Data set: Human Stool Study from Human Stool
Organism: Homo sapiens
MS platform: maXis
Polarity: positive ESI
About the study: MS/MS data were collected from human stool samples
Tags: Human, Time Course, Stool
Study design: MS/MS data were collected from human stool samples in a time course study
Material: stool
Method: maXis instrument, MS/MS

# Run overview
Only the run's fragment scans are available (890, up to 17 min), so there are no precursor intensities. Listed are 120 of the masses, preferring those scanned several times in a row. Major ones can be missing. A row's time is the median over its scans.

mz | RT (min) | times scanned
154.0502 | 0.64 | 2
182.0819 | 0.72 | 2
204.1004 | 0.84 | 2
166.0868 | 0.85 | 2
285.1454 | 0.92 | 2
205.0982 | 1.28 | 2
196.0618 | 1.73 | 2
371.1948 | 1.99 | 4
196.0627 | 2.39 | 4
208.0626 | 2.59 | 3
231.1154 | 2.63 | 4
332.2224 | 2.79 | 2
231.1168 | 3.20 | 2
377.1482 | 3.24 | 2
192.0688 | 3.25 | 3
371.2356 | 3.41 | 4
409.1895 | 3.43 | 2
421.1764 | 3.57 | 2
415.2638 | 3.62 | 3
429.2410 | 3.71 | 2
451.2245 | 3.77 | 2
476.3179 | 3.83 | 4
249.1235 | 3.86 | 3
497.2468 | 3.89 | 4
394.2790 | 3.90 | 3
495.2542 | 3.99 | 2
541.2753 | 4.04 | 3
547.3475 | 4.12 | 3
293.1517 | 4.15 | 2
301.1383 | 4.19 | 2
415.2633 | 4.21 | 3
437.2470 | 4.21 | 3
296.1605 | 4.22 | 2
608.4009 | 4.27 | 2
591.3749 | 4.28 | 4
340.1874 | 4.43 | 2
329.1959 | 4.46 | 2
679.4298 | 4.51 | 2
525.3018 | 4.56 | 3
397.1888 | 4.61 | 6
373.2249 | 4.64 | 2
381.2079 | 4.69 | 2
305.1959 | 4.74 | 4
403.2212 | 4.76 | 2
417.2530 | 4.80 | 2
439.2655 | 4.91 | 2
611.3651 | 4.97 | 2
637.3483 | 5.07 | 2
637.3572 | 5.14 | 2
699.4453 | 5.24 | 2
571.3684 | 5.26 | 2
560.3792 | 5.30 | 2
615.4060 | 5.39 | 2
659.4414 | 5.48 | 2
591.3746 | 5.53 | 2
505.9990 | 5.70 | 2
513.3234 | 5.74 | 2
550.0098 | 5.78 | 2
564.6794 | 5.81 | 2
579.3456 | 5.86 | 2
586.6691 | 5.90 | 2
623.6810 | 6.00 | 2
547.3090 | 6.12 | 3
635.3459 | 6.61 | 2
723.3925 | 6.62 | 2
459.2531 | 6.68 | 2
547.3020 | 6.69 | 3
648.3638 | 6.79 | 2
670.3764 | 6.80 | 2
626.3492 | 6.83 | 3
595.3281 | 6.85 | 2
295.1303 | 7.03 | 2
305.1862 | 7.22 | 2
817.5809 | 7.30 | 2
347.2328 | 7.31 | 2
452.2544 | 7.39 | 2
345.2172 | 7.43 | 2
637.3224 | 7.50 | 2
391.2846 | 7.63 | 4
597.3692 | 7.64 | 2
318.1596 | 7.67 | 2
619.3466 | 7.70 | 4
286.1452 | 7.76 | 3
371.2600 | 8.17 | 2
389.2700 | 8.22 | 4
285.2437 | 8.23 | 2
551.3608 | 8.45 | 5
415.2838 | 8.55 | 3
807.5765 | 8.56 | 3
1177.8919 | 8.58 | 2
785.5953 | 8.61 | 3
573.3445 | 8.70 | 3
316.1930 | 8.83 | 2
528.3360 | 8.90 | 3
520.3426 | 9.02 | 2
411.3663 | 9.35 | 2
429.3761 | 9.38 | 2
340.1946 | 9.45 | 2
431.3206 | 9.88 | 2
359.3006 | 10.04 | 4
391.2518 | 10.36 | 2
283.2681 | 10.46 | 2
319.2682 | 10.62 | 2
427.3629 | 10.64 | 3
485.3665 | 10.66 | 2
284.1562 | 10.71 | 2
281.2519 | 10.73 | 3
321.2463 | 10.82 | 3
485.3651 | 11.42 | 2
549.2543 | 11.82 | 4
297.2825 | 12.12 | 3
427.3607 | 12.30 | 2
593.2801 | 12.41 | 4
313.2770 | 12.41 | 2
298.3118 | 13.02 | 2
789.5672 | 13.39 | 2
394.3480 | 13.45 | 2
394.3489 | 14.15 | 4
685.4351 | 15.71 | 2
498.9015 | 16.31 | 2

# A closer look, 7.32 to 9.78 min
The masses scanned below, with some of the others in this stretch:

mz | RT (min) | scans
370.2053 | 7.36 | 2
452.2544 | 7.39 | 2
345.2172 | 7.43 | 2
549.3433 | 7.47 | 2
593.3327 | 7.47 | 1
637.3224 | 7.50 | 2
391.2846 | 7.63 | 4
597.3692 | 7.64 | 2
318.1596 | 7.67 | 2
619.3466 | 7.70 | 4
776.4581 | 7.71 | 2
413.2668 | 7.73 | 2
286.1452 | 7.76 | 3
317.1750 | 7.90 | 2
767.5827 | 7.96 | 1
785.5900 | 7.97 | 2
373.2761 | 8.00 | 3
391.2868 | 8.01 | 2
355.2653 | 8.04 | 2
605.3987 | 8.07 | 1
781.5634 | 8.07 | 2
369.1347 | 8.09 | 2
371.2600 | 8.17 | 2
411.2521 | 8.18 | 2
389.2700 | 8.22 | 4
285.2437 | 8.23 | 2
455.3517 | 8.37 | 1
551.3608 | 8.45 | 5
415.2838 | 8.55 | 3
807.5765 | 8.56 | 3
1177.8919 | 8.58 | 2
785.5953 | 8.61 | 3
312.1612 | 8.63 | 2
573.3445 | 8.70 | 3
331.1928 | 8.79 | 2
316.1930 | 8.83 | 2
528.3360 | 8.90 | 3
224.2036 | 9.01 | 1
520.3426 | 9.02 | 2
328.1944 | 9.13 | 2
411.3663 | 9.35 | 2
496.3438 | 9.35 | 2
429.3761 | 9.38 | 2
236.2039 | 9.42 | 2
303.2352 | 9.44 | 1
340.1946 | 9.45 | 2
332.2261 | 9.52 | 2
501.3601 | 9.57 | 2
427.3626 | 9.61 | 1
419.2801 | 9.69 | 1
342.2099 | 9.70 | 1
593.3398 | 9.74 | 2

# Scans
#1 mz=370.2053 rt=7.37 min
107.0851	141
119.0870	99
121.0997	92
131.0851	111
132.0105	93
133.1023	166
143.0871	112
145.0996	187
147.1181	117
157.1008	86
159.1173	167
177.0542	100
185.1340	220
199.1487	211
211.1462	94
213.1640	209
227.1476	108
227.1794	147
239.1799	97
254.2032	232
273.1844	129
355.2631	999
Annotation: Ion formula probably C19H32NO4S+. This scan alone may not settle the call. Estimated probability 0.58.
Fragment ions:
107.0851 C8H11+
119.0870 C9H11+
121.0997 C9H13+
131.0851 C10H11+
132.0105 C4H6NO2S+
133.1023 C10H13+
143.0871 C11H11+
145.0996 C11H13+
147.1181 C11H15+
157.1008 C12H13+
159.1173 C12H15+
177.0542 C10H9O3+
199.1487 C15H19+
211.1462 C16H19+
213.1640 C16H21+
227.1476 C13H23OS+
227.1794 C17H23+
239.1799 C18H23+
273.1844 C18H25O2+

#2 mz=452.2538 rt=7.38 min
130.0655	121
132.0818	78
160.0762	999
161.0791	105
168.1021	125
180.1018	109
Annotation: Ion formula probably C26H34N3O4+. This scan alone may not settle the call. Estimated probability 0.80.
Fragment ions:
130.0655 C9H8N+
132.0818 C9H10N+
160.0762 C10H10NO+
168.1021 C9H14NO2+
180.1018 C10H14NO2+

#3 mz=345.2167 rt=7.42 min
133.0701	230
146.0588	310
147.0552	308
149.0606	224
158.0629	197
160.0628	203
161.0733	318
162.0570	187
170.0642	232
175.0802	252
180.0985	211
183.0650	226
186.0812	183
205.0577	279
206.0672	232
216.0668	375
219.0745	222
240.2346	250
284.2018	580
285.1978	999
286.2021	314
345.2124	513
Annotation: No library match. No formula scored well. Neutral losses: C2H4O2 to 285.1978.

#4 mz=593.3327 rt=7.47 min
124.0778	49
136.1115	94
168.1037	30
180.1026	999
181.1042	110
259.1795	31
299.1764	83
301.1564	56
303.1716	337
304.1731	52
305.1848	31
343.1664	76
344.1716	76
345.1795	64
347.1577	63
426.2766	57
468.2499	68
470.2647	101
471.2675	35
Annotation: Tentatively Urobilinogen, CCC1=C(C)C(Cc2[nH]c(Cc3[nH]c(CC4NC(=O)C(C)=C4CC)c(C)c3CCC(=O)O)c(CCC(=O)O)c2C)NC1=O (C33H44N4O6, [M+H]+). Estimated probability 0.55. Class: Tetrapyrroles and derivatives.
Chance of each structure for C33H44N4O6 [M+H]+:
55% Urobilinogen, CCC1=C(C)C(Cc2[nH]c(Cc3[nH]c(CC4NC(=O)C(C)=C4CC)c(C)c3CCC(=O)O)c(CCC(=O)O)c2C)NC1=O
5% CCC1=C(C)C(Cc2[nH]c(Cc3[nH]c(CC4NC(=O)C(CC)=C4C)c(C)c3CCC(=O)O)c(CCC(=O)O)c2C)NC1=O
40% something else
Fragment ions:
124.0778 C7H10NO+
136.1115 C9H14N+
180.1026 C10H14NO2+
299.1764 C18H23N2O2+
347.1577 C18H23N2O5+

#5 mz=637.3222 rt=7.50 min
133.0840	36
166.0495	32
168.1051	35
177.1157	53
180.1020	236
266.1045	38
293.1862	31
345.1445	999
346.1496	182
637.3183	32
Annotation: Ion formula probably C34H45N4O8+. Estimated probability 0.64.
Fragment ions:
180.1020 C10H14NO2+
637.3183 precursor

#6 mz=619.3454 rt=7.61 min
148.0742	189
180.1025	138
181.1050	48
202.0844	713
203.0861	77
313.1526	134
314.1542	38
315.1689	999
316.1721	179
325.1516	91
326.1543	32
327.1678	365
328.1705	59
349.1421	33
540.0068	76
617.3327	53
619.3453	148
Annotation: [M+Na]+ of C33H48N4O6, probably Stercobilinogen, CCC1C(=O)NC(Cc2[nH]c(Cc3[nH]c(CC4NC(=O)C(C)C4CC)c(C)c3CCC(=O)O)c(CCC(=O)O)c2C)C1C. Estimated probability 0.74.
Chance of each structure for C33H48N4O6 [M+Na]+:
74% Stercobilinogen, CCC1C(=O)NC(Cc2[nH]c(Cc3[nH]c(CC4NC(=O)C(C)C4CC)c(C)c3CCC(=O)O)c(CCC(=O)O)c2C)C1C
26% something else
Fragment ions:
180.1025 C10H14NO2+
619.3453 precursor

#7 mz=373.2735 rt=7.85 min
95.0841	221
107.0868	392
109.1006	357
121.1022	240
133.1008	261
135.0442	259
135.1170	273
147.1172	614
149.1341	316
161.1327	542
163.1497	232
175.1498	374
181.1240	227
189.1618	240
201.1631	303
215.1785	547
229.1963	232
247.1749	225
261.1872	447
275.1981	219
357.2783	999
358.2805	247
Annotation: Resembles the [M+H-H2O]+ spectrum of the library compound (CC(CCC(=O)O)C1CCC2C3CCC4CC(O)CC(O)C4(C)C3CCC12C, m/z 375.2894); the precursor differs by -H2. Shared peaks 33, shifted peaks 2. Ion formula C24H37O3+. Treat the relationship as a lead only.
Fragment ions:
95.0841 C7H11+
107.0868 C8H11+
109.1006 C8H13+
121.1022 C9H13+
133.1008 C10H13+
135.1170 C10H15+
147.1172 C11H15+
149.1341 C11H17+
161.1327 C12H17+
163.1497 C12H19+
175.1498 C13H19+
181.1240 C11H17O2+
201.1631 C15H21+
215.1785 C16H23+
229.1963 C17H25+
261.1872 C17H25O2+
275.1981 C18H27O2+ loss of C6H10O

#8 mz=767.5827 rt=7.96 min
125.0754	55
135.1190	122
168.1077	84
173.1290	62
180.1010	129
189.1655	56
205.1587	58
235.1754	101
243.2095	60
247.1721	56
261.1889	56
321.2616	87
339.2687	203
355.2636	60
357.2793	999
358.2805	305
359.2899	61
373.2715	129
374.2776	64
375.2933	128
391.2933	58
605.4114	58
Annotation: Likely formula C48H78O7 ([M+H]+, ion C48H79O7+). Estimated probability 0.84.
Chance of each structure for C48H78O7 [M+H]+:
12% CC(CCC(=O)OC1CCC2(C)C(C1)CC(O)C1C2CCC2(C)C(C(C)CCC(=O)O)CCC12)C1CCC2C3C(O)CC4CC(O)CCC4(C)C3CCC12C
8% CC(CCC(=O)OC1CCC2(C)C(CCC3C2CC(O)C2(C)C(C(C)CCC(=O)O)CCC32)C1)C1CCC2C3CCC4CC(O)CCC4(C)C3CC(O)C12C
3% CC(CCC(=O)O)C1CCC2C3C(O)CC4CC(OC(=O)CCC(C)C5CCC6C7CCC8CC(O)CCC8(C)C7CC(O)C56C)CCC4(C)C3CCC12C
3% CC(CCC(=O)OC1CCC2(C)C(C1)CC(O)C1C2CCC2(C)C(C(C)CCC(=O)O)CCC12)C1CCC2C3CC(O)C4CC(O)CCC4(C)C3CCC12C
3% CC(CCC(=O)OC1CC2CC(O)CCC2(C)C2CCC3(C)C(C(C)CCC(=O)O)CCC3C12)C1CCC2C3C(O)CC4CC(O)CCC4(C)C3CCC12C
71% something else
Fragment ions:
135.1190 C10H15+
189.1655 C14H21+
205.1587 C14H21O+
243.2095 C18H27+
247.1721 C16H23O2+
339.2687 C24H35O+
355.2636 C24H35O2+
357.2793 C24H37O2+
373.2715 C24H37O3+
375.2933 C24H39O3+

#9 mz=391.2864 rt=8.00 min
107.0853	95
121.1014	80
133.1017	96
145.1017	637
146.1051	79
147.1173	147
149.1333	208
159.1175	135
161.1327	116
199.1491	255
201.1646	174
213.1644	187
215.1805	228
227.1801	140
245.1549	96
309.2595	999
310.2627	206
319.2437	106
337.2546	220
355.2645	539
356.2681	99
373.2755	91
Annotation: 12-Ketolithocholic acid, C24H38O4, [M+H]+, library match (level 2). SMILES CC(CCC(=O)O)C1CCC2C3CCC4CC(O)CCC4(C)C3CC(=O)C12C.
Fragment ions:
107.0853 C8H11+
121.1014 C9H13+
133.1017 C10H13+
145.1017 C11H13+
147.1173 C11H15+
149.1333 C11H17+
159.1175 C12H15+
161.1327 C12H17+
199.1491 C15H19+
201.1646 C15H21+
213.1644 C16H21+
215.1805 C16H23+
227.1801 C17H23+
245.1549 C16H21O2+
309.2595 C23H33+
319.2437 C24H31+
337.2546 C24H33O+ loss of 3 H2O
355.2645 C24H35O2+ loss of 2 H2O
373.2755 C24H37O3+ loss of H2O

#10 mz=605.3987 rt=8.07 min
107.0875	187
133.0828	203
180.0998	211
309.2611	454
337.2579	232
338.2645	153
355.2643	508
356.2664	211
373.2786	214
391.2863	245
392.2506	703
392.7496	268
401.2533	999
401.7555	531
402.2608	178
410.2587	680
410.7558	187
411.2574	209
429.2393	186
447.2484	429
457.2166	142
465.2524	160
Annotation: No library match. No formula scored well. Small ions: 107.0875 C8H11+.

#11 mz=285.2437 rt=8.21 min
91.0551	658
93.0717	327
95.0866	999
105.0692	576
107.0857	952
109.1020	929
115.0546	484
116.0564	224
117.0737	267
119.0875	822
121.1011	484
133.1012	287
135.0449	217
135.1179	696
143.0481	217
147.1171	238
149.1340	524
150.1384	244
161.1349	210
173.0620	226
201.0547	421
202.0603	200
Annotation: Ion formula C17H33O3+; adduct and structure open. Estimated probability 0.92.
Fragment ions:
91.0551 C7H7+
93.0717 C7H9+
95.0866 C7H11+
105.0692 C8H9+
107.0857 C8H11+
109.1020 C8H13+
119.0875 C9H11+
121.1011 C9H13+
133.1012 C10H13+
135.1179 C10H15+
147.1171 C11H15+
149.1340 C11H17+

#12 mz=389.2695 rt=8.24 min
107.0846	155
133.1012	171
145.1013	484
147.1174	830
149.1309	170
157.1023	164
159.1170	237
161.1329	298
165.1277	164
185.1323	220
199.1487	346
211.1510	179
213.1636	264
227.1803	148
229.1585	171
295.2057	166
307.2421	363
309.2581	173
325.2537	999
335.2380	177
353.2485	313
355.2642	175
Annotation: Ion formula C24H37O4+; adduct and structure open. Estimated probability 1.00. Class: Steroids and steroid derivatives.
Fragment ions:
107.0846 C8H11+
133.1012 C10H13+
145.1013 C11H13+
147.1174 C11H15+
149.1309 C11H17+
157.1023 C12H13+
159.1170 C12H15+
161.1329 C12H17+
165.1277 C11H17O+
185.1323 C14H17+
199.1487 C15H19+
211.1510 C16H19+
213.1636 C16H21+
227.1803 C17H23+
229.1585 C16H21O+
295.2057 C21H27O+
307.2421 C23H31+
309.2581 C23H33+ loss of CH4O4
325.2537 C23H33O+ loss of CH2O2 + H2O
335.2380 C24H31O+ loss of 3 H2O
353.2485 C24H33O2+ loss of 2 H2O

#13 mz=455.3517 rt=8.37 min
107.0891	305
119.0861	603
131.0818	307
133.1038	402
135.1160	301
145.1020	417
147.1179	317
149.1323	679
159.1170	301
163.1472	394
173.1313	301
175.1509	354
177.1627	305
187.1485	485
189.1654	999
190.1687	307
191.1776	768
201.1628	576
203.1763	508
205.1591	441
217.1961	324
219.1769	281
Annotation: Ion formula C30H47O3+; adduct and structure open. Estimated probability 0.99.
Fragment ions:
119.0861 C9H11+
135.1160 C10H15+
145.1020 C11H13+
147.1179 C11H15+
149.1323 C11H17+
159.1170 C12H15+
163.1472 C12H19+
173.1313 C13H17+
177.1627 C13H21+
187.1485 C14H19+
189.1654 C14H21+
191.1776 C14H23+
201.1628 C15H21+
205.1591 C14H21O+
217.1961 C16H25+
219.1769 C15H23O+

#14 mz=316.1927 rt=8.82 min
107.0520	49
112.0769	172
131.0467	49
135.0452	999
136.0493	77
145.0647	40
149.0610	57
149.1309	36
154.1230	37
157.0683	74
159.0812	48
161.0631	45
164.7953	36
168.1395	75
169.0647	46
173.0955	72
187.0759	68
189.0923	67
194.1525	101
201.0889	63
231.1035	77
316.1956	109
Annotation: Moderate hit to piperettine, O=C(CCCCC=Cc1ccc2c(c1)OCO2)N1CCCCC1; C19H25NO3 as [M+H]+. The formula is firmer than the structure.
Fragment ions:
112.0769 C6H10NO+
135.0452 C8H7O2+
145.0647 C10H9O+
173.0955 C12H13O+
187.0759 C12H11O2+
189.0923 C12H13O2+
194.1525 C12H20NO+
231.1035 C14H15O3+ loss of C5H11N

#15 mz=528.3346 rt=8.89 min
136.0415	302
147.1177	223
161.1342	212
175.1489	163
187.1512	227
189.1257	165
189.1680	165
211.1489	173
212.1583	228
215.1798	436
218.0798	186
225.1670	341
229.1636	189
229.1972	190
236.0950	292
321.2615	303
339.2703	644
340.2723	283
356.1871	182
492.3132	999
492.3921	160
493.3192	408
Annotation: Likely formula C31H45NO6 ([M+H]+, ion C31H46NO6+). Estimated probability 0.92.
Chance of each structure for C31H45NO6 [M+H]+:
18% CC(CCC(=O)Nc1ccc(O)c(C(=O)O)c1)C1CCC2C3CCC4CC(O)CCC4(C)C3CC(O)C12C (in silico)
6% CC(CCC(=O)Nc1ccc(O)c(C(=O)O)c1)C1CCC2C3C(O)CC4CC(O)CCC4(C)C3CCC12C
76% something else
Fragment ions:
147.1177 C11H15+
161.1342 C12H17+
175.1489 C13H19+
189.1257 C13H17O+
211.1489 C16H19+
215.1798 C16H23+
218.0798 C12H12NO3+
229.1972 C17H25+
236.0950 C12H14NO4+
339.2703 C24H35O+
356.1871 C21H26NO4+
492.3132 C31H42NO4+ loss of 2 H2O

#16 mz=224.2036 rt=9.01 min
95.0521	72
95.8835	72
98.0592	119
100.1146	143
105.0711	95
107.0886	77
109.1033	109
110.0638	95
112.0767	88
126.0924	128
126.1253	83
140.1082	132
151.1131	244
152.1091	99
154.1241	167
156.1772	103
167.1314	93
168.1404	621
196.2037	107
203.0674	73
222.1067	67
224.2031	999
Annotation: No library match. No formula scored well. Neutral losses: C4H8 to 168.1404. Small ions: 168.1404 C10H18NO+, 152.1091 C9H14NO+.

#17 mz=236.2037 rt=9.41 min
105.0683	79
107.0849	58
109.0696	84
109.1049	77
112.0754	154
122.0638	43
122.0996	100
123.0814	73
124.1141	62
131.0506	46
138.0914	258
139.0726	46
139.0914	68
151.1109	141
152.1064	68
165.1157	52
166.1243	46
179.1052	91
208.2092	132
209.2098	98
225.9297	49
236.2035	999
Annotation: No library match. No formula scored well. Neutral losses: CO to 208.2092. Small ions: 124.1141 C8H14N+.

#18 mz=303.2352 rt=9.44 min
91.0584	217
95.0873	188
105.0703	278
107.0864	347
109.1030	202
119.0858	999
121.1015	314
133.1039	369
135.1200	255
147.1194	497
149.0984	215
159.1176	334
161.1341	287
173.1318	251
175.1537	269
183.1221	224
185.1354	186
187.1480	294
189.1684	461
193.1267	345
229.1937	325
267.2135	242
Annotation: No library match. Ranked ion formulas (unconfirmed): C17H35O2S+ 0.66. The first would be C17H34O2S as [M+H]+. If C17H35O2S+: assigned ions: 267.2135 C17H31S+, 193.1267 C9H21O2S+, 189.1684 C11H25S+, 185.1354 C11H21S+, 175.1537 C10H23S+, 161.1341 C12H17+, 149.0984 C7H17OS+, 147.1194 C8H19S+, 133.1039 C7H17S+, 121.1015 C9H13+, 119.0858 C9H11+, 109.1030 C8H13+, 107.0864 C8H11+, 105.0703 C8H9+, 95.0873 C7H11+, 91.0584 C4H11S+. Neutral losses: 2 H2O to 267.2135.

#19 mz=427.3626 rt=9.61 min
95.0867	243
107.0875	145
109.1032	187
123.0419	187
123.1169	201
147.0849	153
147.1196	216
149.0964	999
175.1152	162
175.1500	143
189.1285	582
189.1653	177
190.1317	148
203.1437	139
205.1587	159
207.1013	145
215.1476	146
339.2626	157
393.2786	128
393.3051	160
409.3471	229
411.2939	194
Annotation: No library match. No formula scored well. Small ions: 109.1032 C8H13+, 107.0875 C8H11+, 95.0867 C7H11+.

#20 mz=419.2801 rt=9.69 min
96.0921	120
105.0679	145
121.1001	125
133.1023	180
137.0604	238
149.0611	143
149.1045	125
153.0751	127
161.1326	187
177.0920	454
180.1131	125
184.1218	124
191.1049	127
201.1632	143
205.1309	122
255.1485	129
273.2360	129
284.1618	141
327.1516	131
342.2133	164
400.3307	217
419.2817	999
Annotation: Ion formula probably C25H39O5+.

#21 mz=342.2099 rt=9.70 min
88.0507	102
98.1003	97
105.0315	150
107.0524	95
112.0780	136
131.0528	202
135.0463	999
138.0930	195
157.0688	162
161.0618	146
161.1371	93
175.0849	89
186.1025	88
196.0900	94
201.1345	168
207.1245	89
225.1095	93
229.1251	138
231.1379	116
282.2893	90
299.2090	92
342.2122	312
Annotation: Ion formula probably C21H28NO3+. This scan alone may not settle the call. Some main peaks are unassigned, so the spectrum may be mixed.

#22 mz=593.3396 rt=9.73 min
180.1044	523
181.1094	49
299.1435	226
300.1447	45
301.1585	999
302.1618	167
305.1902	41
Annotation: Ion formula C33H45N4O6+; adduct and structure open. Estimated probability 0.92. Class: Tetrapyrroles and derivatives. This scan alone may not settle the call.
Fragment ions:
180.1044 C10H14NO2+
299.1435 C22H19O+

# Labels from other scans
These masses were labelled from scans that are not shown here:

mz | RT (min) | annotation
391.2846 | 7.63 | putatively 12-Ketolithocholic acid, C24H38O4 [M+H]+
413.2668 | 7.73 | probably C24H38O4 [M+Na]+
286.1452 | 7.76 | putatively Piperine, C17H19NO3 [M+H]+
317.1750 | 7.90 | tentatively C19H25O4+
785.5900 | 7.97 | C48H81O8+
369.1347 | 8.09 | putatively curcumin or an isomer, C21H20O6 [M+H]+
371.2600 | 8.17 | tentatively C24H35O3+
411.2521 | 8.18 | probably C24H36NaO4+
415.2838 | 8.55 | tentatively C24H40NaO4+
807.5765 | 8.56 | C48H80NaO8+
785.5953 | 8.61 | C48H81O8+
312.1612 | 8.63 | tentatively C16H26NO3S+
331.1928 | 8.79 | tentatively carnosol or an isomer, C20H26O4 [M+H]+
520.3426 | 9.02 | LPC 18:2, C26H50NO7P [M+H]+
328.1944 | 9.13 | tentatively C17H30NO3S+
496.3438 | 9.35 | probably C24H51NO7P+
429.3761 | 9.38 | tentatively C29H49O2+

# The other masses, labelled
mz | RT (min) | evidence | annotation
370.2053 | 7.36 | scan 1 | tentatively C19H32NO4S+
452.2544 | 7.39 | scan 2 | tentatively C26H34N3O4+
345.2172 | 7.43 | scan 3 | unlabelled
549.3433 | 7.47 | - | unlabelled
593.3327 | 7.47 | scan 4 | tentatively Urobilinogen, C33H44N4O6 [M+H]+
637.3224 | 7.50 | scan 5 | tentatively C34H45N4O8+
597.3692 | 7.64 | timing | probably [M+H]+ of the molecule that gives 619.3466 (likely Stercobilinogen)
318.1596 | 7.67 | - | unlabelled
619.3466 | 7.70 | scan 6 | likely Stercobilinogen, C33H48N4O6 [M+Na]+
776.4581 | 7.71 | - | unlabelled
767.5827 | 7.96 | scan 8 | probably C48H78O7 [M+H]+
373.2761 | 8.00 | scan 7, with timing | probably [M+H-H2O]+ of the molecule that gives 391.2868 (putatively 12-Ketolithocholic acid)
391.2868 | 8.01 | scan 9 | putatively 12-Ketolithocholic acid, C24H38O4 [M+H]+
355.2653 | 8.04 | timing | probably [M+H-2H2O]+ of the molecule that gives 391.2868 (putatively 12-Ketolithocholic acid)
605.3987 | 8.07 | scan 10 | unlabelled
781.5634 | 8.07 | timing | probably [2M+H]+ of the molecule that gives 391.2868 (putatively 12-Ketolithocholic acid)
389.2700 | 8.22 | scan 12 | C24H37O4+
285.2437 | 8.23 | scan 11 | C17H33O3+
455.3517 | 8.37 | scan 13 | C30H47O3+
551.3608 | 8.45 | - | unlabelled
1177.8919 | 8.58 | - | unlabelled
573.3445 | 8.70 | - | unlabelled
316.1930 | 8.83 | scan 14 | tentatively piperettine or an isomer, C19H25NO3 [M+H]+
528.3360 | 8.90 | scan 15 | probably C31H45NO6 [M+H]+
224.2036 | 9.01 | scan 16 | unlabelled
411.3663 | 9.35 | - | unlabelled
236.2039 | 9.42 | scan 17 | unlabelled
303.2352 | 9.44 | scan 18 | unlabelled
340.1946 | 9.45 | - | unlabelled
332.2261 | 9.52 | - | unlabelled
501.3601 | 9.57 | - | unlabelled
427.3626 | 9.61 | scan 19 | unlabelled
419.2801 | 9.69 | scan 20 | tentatively C25H39O5+
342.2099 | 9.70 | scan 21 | tentatively C21H28NO3+ (the spectrum may be mixed)
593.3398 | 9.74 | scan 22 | probably C33H45N4O6+

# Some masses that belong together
- At 7.70 min, 2 masses probably come from one molecule, likely Stercobilinogen (C33H48N4O6): 619.3466 [M+Na]+ and 597.3692 [M+H]+.
- At 8.01 min, 4 masses probably come from one molecule, putatively 12-Ketolithocholic acid (C24H38O4): 391.2868 [M+H]+, 373.2761 [M+H-H2O]+, 355.2653 [M+H-2H2O]+ and 781.5634 [2M+H]+.